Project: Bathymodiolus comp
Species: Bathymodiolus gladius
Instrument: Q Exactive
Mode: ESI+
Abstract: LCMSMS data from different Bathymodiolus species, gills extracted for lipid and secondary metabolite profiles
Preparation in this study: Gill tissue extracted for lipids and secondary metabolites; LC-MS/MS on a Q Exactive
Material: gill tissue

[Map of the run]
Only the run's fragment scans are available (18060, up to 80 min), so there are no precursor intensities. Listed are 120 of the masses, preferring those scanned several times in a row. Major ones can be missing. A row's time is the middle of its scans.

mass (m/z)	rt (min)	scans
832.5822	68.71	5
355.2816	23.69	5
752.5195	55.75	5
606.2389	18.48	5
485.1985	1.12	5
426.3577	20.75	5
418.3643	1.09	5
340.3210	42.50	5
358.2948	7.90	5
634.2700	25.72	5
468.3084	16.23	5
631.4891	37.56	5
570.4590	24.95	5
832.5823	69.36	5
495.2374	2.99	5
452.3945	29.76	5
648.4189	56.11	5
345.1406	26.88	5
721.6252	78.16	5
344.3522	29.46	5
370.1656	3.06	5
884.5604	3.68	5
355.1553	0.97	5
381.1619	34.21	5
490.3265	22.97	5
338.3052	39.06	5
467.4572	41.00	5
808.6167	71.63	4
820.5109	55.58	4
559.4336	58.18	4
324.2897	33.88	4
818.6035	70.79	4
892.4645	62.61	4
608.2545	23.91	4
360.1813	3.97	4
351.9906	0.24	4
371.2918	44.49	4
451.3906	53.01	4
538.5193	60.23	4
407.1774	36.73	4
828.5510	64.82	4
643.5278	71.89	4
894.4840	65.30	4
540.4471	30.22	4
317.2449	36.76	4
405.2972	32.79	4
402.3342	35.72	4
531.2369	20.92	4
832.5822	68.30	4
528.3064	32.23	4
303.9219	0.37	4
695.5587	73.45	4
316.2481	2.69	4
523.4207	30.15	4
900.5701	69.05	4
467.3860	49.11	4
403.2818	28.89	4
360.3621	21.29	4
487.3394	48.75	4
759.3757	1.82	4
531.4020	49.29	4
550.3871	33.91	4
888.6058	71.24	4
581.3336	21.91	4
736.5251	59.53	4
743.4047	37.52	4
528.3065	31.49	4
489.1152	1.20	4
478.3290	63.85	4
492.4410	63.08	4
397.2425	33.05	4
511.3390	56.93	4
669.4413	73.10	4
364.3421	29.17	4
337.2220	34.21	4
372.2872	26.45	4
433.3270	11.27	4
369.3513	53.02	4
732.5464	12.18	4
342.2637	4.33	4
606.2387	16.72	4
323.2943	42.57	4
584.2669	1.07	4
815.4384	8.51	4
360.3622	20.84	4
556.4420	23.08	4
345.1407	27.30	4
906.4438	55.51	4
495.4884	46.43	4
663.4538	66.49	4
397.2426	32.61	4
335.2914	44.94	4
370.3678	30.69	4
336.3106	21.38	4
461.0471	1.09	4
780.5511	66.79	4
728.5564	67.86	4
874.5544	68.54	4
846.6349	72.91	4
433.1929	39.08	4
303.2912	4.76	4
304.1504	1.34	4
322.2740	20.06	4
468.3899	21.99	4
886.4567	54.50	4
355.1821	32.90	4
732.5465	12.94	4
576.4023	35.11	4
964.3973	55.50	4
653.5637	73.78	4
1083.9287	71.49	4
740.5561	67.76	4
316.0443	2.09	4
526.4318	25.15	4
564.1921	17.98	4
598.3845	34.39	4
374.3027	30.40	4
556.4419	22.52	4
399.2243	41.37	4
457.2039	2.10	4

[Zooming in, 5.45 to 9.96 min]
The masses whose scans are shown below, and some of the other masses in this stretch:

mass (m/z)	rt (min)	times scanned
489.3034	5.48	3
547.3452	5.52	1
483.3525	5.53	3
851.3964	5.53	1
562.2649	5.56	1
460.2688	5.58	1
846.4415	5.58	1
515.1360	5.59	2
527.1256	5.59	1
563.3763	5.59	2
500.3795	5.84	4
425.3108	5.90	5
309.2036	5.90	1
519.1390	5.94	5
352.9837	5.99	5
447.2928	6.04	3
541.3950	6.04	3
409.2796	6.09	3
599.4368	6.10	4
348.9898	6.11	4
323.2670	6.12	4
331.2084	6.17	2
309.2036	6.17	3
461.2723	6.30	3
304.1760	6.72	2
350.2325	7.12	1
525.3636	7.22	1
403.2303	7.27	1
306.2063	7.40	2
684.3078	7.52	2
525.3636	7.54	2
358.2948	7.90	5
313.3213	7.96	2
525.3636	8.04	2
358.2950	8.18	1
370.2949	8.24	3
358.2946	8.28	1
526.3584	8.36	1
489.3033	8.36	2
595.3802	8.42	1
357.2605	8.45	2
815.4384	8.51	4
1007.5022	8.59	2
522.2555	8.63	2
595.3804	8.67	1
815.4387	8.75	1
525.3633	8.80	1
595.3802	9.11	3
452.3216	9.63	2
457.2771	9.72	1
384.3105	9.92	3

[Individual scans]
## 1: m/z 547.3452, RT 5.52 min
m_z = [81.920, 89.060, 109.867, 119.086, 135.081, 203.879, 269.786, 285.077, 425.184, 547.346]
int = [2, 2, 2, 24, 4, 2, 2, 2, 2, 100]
Ion formula probably C26H52NaO10+. Another ion of the same compound would help confirm this. Estimated probability 0.72.
Fragment ions:
  547.346: precursor
  135.081: C9H11O+
  119.086: C9H11+
  89.060: C4H9O2+

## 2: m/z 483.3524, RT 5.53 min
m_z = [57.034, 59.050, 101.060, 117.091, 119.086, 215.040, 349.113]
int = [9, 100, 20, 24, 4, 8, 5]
[M+H]+ of C24H50O9; best candidate, uncertain: PPG (8), CC(O)COC(C)COC(C)COC(C)COC(C)COC(C)COC(C)COC(C)CO. Estimated probability 0.58. Class: Organooxygen compounds.
Fragment ions:
  215.040: C5H11O9+
  117.091: C6H13O2+
  101.060: C5H9O2+
  59.050: C3H7O+
  57.034: C3H5O+
Ranked candidates for C24H50O9 [M+H]+:
  PPG (8), CC(O)COC(C)COC(C)COC(C)COC(C)COC(C)COC(C)COC(C)CO 0.58
  none of these 0.42

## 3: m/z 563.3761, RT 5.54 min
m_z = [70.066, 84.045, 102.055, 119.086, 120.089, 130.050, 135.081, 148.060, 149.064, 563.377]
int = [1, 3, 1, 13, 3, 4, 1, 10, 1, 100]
Composition C27H56NaO10+; not identified further. Another ion of the same compound would help confirm this.

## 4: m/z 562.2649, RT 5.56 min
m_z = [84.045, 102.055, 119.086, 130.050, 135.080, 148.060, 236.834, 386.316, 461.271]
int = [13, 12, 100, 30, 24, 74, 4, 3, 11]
Low-mass fragments fit 130.050 C5H8NO3+, 119.086 C9H11+, 102.055 C4H8NO2+, 84.045 C4H6NO+.

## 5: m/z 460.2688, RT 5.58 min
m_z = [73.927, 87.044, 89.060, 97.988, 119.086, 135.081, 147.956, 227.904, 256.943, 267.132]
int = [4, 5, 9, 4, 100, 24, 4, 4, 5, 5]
Low-mass fragments fit 135.081 C9H11O+, 119.086 C9H11+, 89.060 C4H9O2+. Tentative formulas, best first: C26H38NO6+ 0.42.

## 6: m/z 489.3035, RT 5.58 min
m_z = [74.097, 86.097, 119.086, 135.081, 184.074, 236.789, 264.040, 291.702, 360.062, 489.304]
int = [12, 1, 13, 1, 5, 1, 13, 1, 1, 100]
Low-mass fragments fit 135.081 C9H11O+, 119.086 C9H11+, 86.097 C5H12N+, 74.097 C4H12N+.

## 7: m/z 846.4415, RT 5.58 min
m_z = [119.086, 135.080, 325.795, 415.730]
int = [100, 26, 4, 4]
Low-mass fragments fit 135.080 C9H11O+, 119.086 C9H11+.

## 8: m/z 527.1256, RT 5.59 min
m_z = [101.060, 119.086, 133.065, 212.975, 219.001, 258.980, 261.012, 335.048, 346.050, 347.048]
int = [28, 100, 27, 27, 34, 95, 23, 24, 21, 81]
Low-mass fragments fit 133.065 C9H9O+, 119.086 C9H11+, 101.060 C5H9O2+. Tentative formulas, best first: C20H23N4O13+ 0.22.

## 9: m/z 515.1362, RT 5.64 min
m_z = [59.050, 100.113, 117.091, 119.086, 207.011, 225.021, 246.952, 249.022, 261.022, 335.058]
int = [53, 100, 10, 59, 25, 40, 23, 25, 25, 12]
Low-mass fragments fit 119.086 C9H11+, 117.091 C6H13O2+, 100.113 C6H14N+.

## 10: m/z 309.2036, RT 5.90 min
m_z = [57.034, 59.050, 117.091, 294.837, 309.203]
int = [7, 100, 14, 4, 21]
Ion formula probably C16H30NaO4+. This spectrum alone may not be enough to confirm it. Estimated probability 0.66.
Fragment ions:
  309.203: precursor
  117.091: C6H13O2+ (loss of C10H17NaO2)
  59.050: C3H7O+
  57.034: C3H5O+
Ranked candidates for C16H30O4 [M+Na]+:
  2,2,4-Trimethyl-1,3-pentadienol diisobutyrate, CC(C)C(=O)OCC(C)(C)C(OC(=O)C(C)C)C(C)C 0.43
  (3-butanoyloxy-2,2,4-trimethylpentyl) butanoate, CCCC(=O)OCC(C)(C)C(OC(=O)CCC)C(C)C 0.04
  2,4,4-trimethylpentane-1,3-diyl bis(2-methylpropanoate), CC(C)C(=O)OCC(C)C(OC(=O)C(C)C)C(C)(C)C 0.04
  none of these 0.49

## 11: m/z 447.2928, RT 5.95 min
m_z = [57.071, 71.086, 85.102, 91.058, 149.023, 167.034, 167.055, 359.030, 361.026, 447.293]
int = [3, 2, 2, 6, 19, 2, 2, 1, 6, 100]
Composition C21H44NaO8+; not identified further. Another ion of the same compound would help confirm this.

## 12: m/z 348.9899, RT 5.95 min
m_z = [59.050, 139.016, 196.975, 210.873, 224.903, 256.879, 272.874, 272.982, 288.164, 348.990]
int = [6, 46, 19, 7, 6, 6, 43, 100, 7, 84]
Composition C9H18Cl3NaO4P+; not identified further.

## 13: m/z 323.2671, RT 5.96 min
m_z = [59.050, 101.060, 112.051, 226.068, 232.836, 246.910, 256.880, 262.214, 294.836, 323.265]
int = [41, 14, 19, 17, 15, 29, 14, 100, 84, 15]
Ion formula probably C17H36N2NaO2+.

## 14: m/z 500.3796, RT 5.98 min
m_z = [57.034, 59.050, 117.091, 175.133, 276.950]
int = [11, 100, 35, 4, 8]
Likely PPG (8), CC(O)COC(C)COC(C)COC(C)COC(C)COC(C)COC(C)COC(C)CO (C24H50O9, [M+NH4]+). Estimated probability 0.72. Class: Organooxygen compounds.
Fragment ions:
  117.091: C6H13O2+
  59.050: C3H7O+
  57.034: C3H5O+
Ranked candidates for C24H50O9 [M+NH4]+:
  PPG (8), CC(O)COC(C)COC(C)COC(C)COC(C)COC(C)COC(C)COC(C)CO 0.72
  CC(O)COC(C)COC(C)COC(C)COCC(C)OCC(C)OCC(C)OCC(C)O 0.06
  none of these 0.22

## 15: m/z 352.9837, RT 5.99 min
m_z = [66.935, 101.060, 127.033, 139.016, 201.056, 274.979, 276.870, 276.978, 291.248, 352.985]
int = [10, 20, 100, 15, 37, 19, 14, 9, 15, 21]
Low-mass fragments fit 101.060 C5H9O2+.

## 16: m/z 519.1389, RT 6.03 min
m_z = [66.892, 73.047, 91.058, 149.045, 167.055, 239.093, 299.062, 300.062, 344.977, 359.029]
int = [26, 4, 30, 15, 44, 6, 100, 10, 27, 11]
Reads as siloxane background ion. Estimated probability 0.95.

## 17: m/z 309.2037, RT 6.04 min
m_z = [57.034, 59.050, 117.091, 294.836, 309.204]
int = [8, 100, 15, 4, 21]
Ion formula probably C16H30NaO4+. This spectrum alone may not be enough to confirm it. Estimated probability 0.72.
Fragment ions:
  309.204: precursor
  117.091: C6H13O2+ (loss of C10H17NaO2)
  59.050: C3H7O+
  57.034: C3H5O+
Ranked candidates for C16H30O4 [M+Na]+:
  2,2,4-Trimethyl-1,3-pentadienol diisobutyrate, CC(C)C(=O)OCC(C)(C)C(OC(=O)C(C)C)C(C)C 0.43
  (3-butanoyloxy-2,2,4-trimethylpentyl) butanoate, CCCC(=O)OCC(C)(C)C(OC(=O)CCC)C(C)C 0.04
  2,4,4-trimethylpentane-1,3-diyl bis(2-methylpropanoate), CC(C)C(=O)OCC(C)C(OC(=O)C(C)C)C(C)(C)C 0.04
  none of these 0.49

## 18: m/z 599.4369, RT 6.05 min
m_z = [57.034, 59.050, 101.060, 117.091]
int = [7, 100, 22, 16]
Tentatively CC(O)COC(C)COC(C)COC(C)COC(C)COCC(C)OCC(C)OCC(C)OCC(C)OCC(C)O or a related isomer (C30H62O11, [M+H]+). Estimated probability 0.52. Class: Organooxygen compounds.
Fragment ions:
  117.091: C6H13O2+
  101.060: C5H9O2+
  59.050: C3H7O+
  57.034: C3H5O+

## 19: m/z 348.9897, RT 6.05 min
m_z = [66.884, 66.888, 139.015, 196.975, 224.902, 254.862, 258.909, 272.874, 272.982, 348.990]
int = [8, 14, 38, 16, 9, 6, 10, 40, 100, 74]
Composition C9H18Cl3NaO4P+; not identified further. A better scan would help confirm this.

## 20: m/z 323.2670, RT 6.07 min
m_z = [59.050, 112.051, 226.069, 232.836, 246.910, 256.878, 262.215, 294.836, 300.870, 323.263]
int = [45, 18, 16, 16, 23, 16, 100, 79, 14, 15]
Ion formula probably C17H36N2NaO2+. Some main peaks are unassigned, so the spectrum may be mixed.

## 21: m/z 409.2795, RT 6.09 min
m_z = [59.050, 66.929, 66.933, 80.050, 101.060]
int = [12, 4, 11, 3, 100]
Ion formula probably C20H41O8+. This spectrum alone may not be enough to confirm it. Estimated probability 0.76.
Fragment ions:
  101.060: C5H9O2+
  59.050: C3H7O+

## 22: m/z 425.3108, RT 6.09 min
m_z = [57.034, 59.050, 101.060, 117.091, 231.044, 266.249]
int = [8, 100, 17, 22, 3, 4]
Likely PPG (7), CC(O)COC(C)COC(C)COC(C)COC(C)COC(C)COC(C)CO (C21H44O8, [M+H]+). Estimated probability 0.72. Class: Organooxygen compounds.
Fragment ions:
  117.091: C6H13O2+
  101.060: C5H9O2+
  59.050: C3H7O+
  57.034: C3H5O+
Ranked candidates for C21H44O8 [M+H]+:
  PPG (7), CC(O)COC(C)COC(C)COC(C)COC(C)COC(C)COC(C)CO 0.72
  none of these 0.28

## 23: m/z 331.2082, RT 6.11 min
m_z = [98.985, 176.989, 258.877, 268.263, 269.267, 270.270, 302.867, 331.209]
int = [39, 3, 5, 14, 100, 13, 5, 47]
Ion formula probably C15H32NaO6+. Another ion of the same compound would help confirm this. Some main peaks are unassigned, so the spectrum may be mixed.

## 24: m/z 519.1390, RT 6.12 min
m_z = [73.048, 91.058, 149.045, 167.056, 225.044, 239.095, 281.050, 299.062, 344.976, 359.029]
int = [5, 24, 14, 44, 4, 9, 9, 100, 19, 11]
Reads as siloxane background ion. Estimated probability 0.95.

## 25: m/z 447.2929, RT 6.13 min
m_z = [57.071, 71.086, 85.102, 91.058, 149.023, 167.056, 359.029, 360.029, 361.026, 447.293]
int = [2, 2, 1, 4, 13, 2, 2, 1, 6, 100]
Composition C21H44NaO8+; not identified further. Another ion of the same compound would help confirm this.

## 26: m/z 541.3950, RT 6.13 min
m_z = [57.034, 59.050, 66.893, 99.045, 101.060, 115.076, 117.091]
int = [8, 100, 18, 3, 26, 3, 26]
Likely PPG (9), CC(O)COC(C)COC(C)COC(C)COC(C)COC(C)COC(C)COC(C)COC(C)CO (C27H56O10, [M+H]+). Estimated probability 0.71. Class: Organooxygen compounds.
Fragment ions:
  117.091: C6H13O2+
  101.060: C5H9O2+
  59.050: C3H7O+
  57.034: C3H5O+
Ranked candidates for C27H56O10 [M+H]+:
  PPG (9), CC(O)COC(C)COC(C)COC(C)COC(C)COC(C)COC(C)COC(C)COC(C)CO 0.71
  none of these 0.29

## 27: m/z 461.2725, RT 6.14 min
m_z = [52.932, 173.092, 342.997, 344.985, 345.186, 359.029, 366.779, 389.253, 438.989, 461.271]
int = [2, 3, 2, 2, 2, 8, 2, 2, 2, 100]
Ion formula probably C21H42NaO9+. This spectrum alone may not be enough to confirm it.

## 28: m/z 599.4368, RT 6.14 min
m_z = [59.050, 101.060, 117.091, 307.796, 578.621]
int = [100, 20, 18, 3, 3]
Tentatively CC(O)COC(C)COC(C)COC(C)COC(C)COCC(C)OCC(C)OCC(C)OCC(C)OCC(C)O or a related isomer (C30H62O11, [M+H]+). Estimated probability 0.52. Class: Organooxygen compounds.
Fragment ions:
  117.091: C6H13O2+
  101.060: C5H9O2+
  59.050: C3H7O+

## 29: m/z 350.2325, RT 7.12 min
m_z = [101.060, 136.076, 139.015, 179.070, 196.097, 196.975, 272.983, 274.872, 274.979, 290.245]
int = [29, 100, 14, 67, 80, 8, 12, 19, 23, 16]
Ion C20H32NO4+, likely [M+H]+ of C20H31NO4; structure open. Estimated probability 0.93. Class: Carboxylic acids and derivatives.
Fragment ions:
  196.097: C10H14NO3+ (loss of C10H18O)
  179.070: C10H11O3+ (loss of C10H21NO)
  136.076: C8H10NO+
  101.060: C5H9O2+
Ranked candidates for C20H31NO4 [M+H]+:
  methyl 2-(decanoylamino)-3-(4-hydroxyphenyl)propanoate, CCCCCCCCCC(=O)NC(Cc1ccc(O)cc1)C(=O)OC (in silico) 0.21
  none of these 0.79

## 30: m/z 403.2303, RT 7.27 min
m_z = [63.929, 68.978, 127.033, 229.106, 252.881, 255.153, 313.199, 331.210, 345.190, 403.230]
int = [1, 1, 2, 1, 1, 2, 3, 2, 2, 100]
Ion formula probably C18H36NaO8+.

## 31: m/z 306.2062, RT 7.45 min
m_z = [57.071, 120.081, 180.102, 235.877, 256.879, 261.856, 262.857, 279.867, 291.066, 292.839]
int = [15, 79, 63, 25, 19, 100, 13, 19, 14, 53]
Ion C18H28NO3+, likely [M+H]+ of C18H27NO3; structure open. Some main peaks are unassigned, so the spectrum may be mixed.

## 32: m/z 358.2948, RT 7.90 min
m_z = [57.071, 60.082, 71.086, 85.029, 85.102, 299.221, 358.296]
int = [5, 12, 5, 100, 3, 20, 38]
Fragments are those of a acylcarnitine. Mass fits CAR 13:0, C20H39NO4, as [M+H]+. Branching and the place of the chain on the backbone are not determined.
Fragment ions:
  358.296: precursor
  85.029: C4H5O2+
  71.086: C5H11+
  60.082: C3H10N+
  57.071: C4H9+

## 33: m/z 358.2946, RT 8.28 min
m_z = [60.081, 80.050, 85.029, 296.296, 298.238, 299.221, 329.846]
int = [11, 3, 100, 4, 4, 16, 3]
Lipid: CAR 13:0 (C20H39NO4, [M+H]+). The spectrum gives chain length, not branching or attachment site.
Fragment ions:
  85.029: C4H5O2+
  60.081: C3H10N+

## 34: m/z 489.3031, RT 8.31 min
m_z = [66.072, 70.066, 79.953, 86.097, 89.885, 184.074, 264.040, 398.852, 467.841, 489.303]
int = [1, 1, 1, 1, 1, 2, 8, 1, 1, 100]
Low-mass fragments fit 86.097 C5H12N+, 70.066 C4H8N+.

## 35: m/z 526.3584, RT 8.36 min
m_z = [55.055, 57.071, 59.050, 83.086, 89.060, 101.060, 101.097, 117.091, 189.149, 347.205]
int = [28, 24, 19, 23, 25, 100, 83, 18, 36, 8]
Ion C25H52NO10+, likely [M+NH4]+ of C25H48O10; structure open. Estimated probability 0.91.
Fragment ions:
  189.149: C10H21O3+
  117.091: C6H13O2+
  101.097: C6H13O+
  101.060: C5H9O2+
  89.060: C4H9O2+
  83.086: C6H11+
  59.050: C3H7O+
  57.071: C4H9+
  55.055: C4H7+
Ranked candidates for C25H48O10 [M+NH4]+:
  bis[2-[2-(2-butoxyethoxy)ethoxy]ethyl] pentanedioate, CCCCOCCOCCOCCOC(=O)CCCC(=O)OCCOCCOCCOCCCC 0.34
  CCCCOCCOCCOCCOC(=O)CCC(CCOCCOCCOCCCC)C(=O)O 0.03
  none of these 0.63

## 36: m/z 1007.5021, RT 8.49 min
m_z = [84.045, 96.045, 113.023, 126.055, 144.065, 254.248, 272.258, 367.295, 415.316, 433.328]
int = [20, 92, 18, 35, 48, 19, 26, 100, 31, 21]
Low-mass fragments fit 126.055 C6H8NO2+, 113.023 C5H5O3+, 96.045 C5H6NO+, 84.045 C4H6NO+.

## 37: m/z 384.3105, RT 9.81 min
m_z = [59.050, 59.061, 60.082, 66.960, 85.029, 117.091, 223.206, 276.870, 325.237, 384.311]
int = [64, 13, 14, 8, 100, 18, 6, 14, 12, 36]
acylcarnitine; CAR 15:1; C22H41NO4; [M+H]+.
Fragment ions:
  384.311: precursor
  223.206: C15H27O+ (loss of C7H15NO3)
  117.091: C6H13O2+
  85.029: C4H5O2+
  60.082: C3H10N+
  59.050: C3H7O+

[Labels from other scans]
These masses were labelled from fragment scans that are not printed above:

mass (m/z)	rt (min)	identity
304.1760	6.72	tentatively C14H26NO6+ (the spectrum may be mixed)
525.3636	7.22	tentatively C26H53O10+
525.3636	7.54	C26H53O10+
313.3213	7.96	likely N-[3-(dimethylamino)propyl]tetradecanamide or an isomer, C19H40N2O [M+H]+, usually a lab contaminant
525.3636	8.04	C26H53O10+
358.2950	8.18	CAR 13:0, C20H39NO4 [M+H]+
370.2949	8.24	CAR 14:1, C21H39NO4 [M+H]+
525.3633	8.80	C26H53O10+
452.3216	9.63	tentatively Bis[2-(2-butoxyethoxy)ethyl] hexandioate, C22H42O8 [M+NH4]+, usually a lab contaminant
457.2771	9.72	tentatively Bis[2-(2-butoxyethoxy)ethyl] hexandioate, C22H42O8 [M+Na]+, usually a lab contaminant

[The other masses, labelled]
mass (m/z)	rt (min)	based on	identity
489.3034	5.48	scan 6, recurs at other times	unknown (perhaps background, or a peak's tail)
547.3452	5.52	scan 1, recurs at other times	tentatively C26H52NaO10+ (perhaps background, or a peak's tail)
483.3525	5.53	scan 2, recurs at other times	tentatively PPG (8), C24H50O9 [M+H]+, usually a lab contaminant (perhaps background, or a peak's tail)
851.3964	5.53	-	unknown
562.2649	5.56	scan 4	unknown
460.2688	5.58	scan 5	unknown
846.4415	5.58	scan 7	unknown
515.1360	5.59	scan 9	unknown
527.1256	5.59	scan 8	unknown
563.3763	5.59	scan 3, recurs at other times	probably C27H56NaO10+ (perhaps background, or a peak's tail)
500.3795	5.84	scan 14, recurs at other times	likely PPG (8), C24H50O9 [M+NH4]+, usually a lab contaminant (perhaps background, or a peak's tail)
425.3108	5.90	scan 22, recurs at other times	likely PPG (7), C21H44O8 [M+H]+, usually a lab contaminant (perhaps background, or a peak's tail)
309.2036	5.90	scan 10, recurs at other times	tentatively C16H30NaO4+ (perhaps background, or a peak's tail)
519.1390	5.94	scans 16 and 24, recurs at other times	probably a siloxane background ion (perhaps background, or a peak's tail)
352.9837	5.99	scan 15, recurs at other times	unknown (perhaps background, or a peak's tail)
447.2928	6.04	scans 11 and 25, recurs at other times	probably C21H44NaO8+ (perhaps background, or a peak's tail)
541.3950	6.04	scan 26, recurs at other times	likely PPG (9), C27H56O10 [M+H]+, usually a lab contaminant (perhaps background, or a peak's tail)
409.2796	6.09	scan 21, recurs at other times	tentatively C20H41O8+ (perhaps background, or a peak's tail)
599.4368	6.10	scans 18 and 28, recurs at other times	tentatively CC(O)COC(C)COC(C)COC(C)COC(C)COCC(C)OCC(C)OCC(C)OCC(C)OCC(C)O or an isomer, C30H62O11 [M+H]+, usually a lab contaminant (perhaps background, or a peak's tail)
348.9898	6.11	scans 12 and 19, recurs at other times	probably C9H18Cl3NaO4P+ (perhaps background, or a peak's tail)
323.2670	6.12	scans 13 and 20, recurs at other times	tentatively C17H36N2NaO2+ (perhaps background, or a peak's tail)
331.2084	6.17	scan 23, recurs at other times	tentatively C15H32NaO6+ (the spectrum may be mixed) (perhaps background, or a peak's tail)
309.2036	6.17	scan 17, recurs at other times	tentatively C16H30NaO4+ (perhaps background, or a peak's tail)
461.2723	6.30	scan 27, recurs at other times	tentatively C21H42NaO9+ (perhaps background, or a peak's tail)
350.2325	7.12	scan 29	probably C20H31NO4 [M+H]+
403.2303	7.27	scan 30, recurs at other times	tentatively C18H36NaO8+ (perhaps background, or a peak's tail)
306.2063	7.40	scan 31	probably C18H27NO3 [M+H]+ (the spectrum may be mixed)
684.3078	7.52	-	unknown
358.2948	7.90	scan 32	CAR 13:0, C20H39NO4 [M+H]+
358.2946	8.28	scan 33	CAR 13:0, C20H39NO4 [M+H]+
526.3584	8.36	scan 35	probably C25H48O10 [M+NH4]+
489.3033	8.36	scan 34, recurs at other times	unknown (perhaps background, or a peak's tail)
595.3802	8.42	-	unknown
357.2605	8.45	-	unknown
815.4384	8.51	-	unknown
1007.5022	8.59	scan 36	unknown
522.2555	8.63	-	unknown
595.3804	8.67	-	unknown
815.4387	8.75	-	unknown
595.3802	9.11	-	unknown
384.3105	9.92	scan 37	CAR 15:1, C22H41NO4 [M+H]+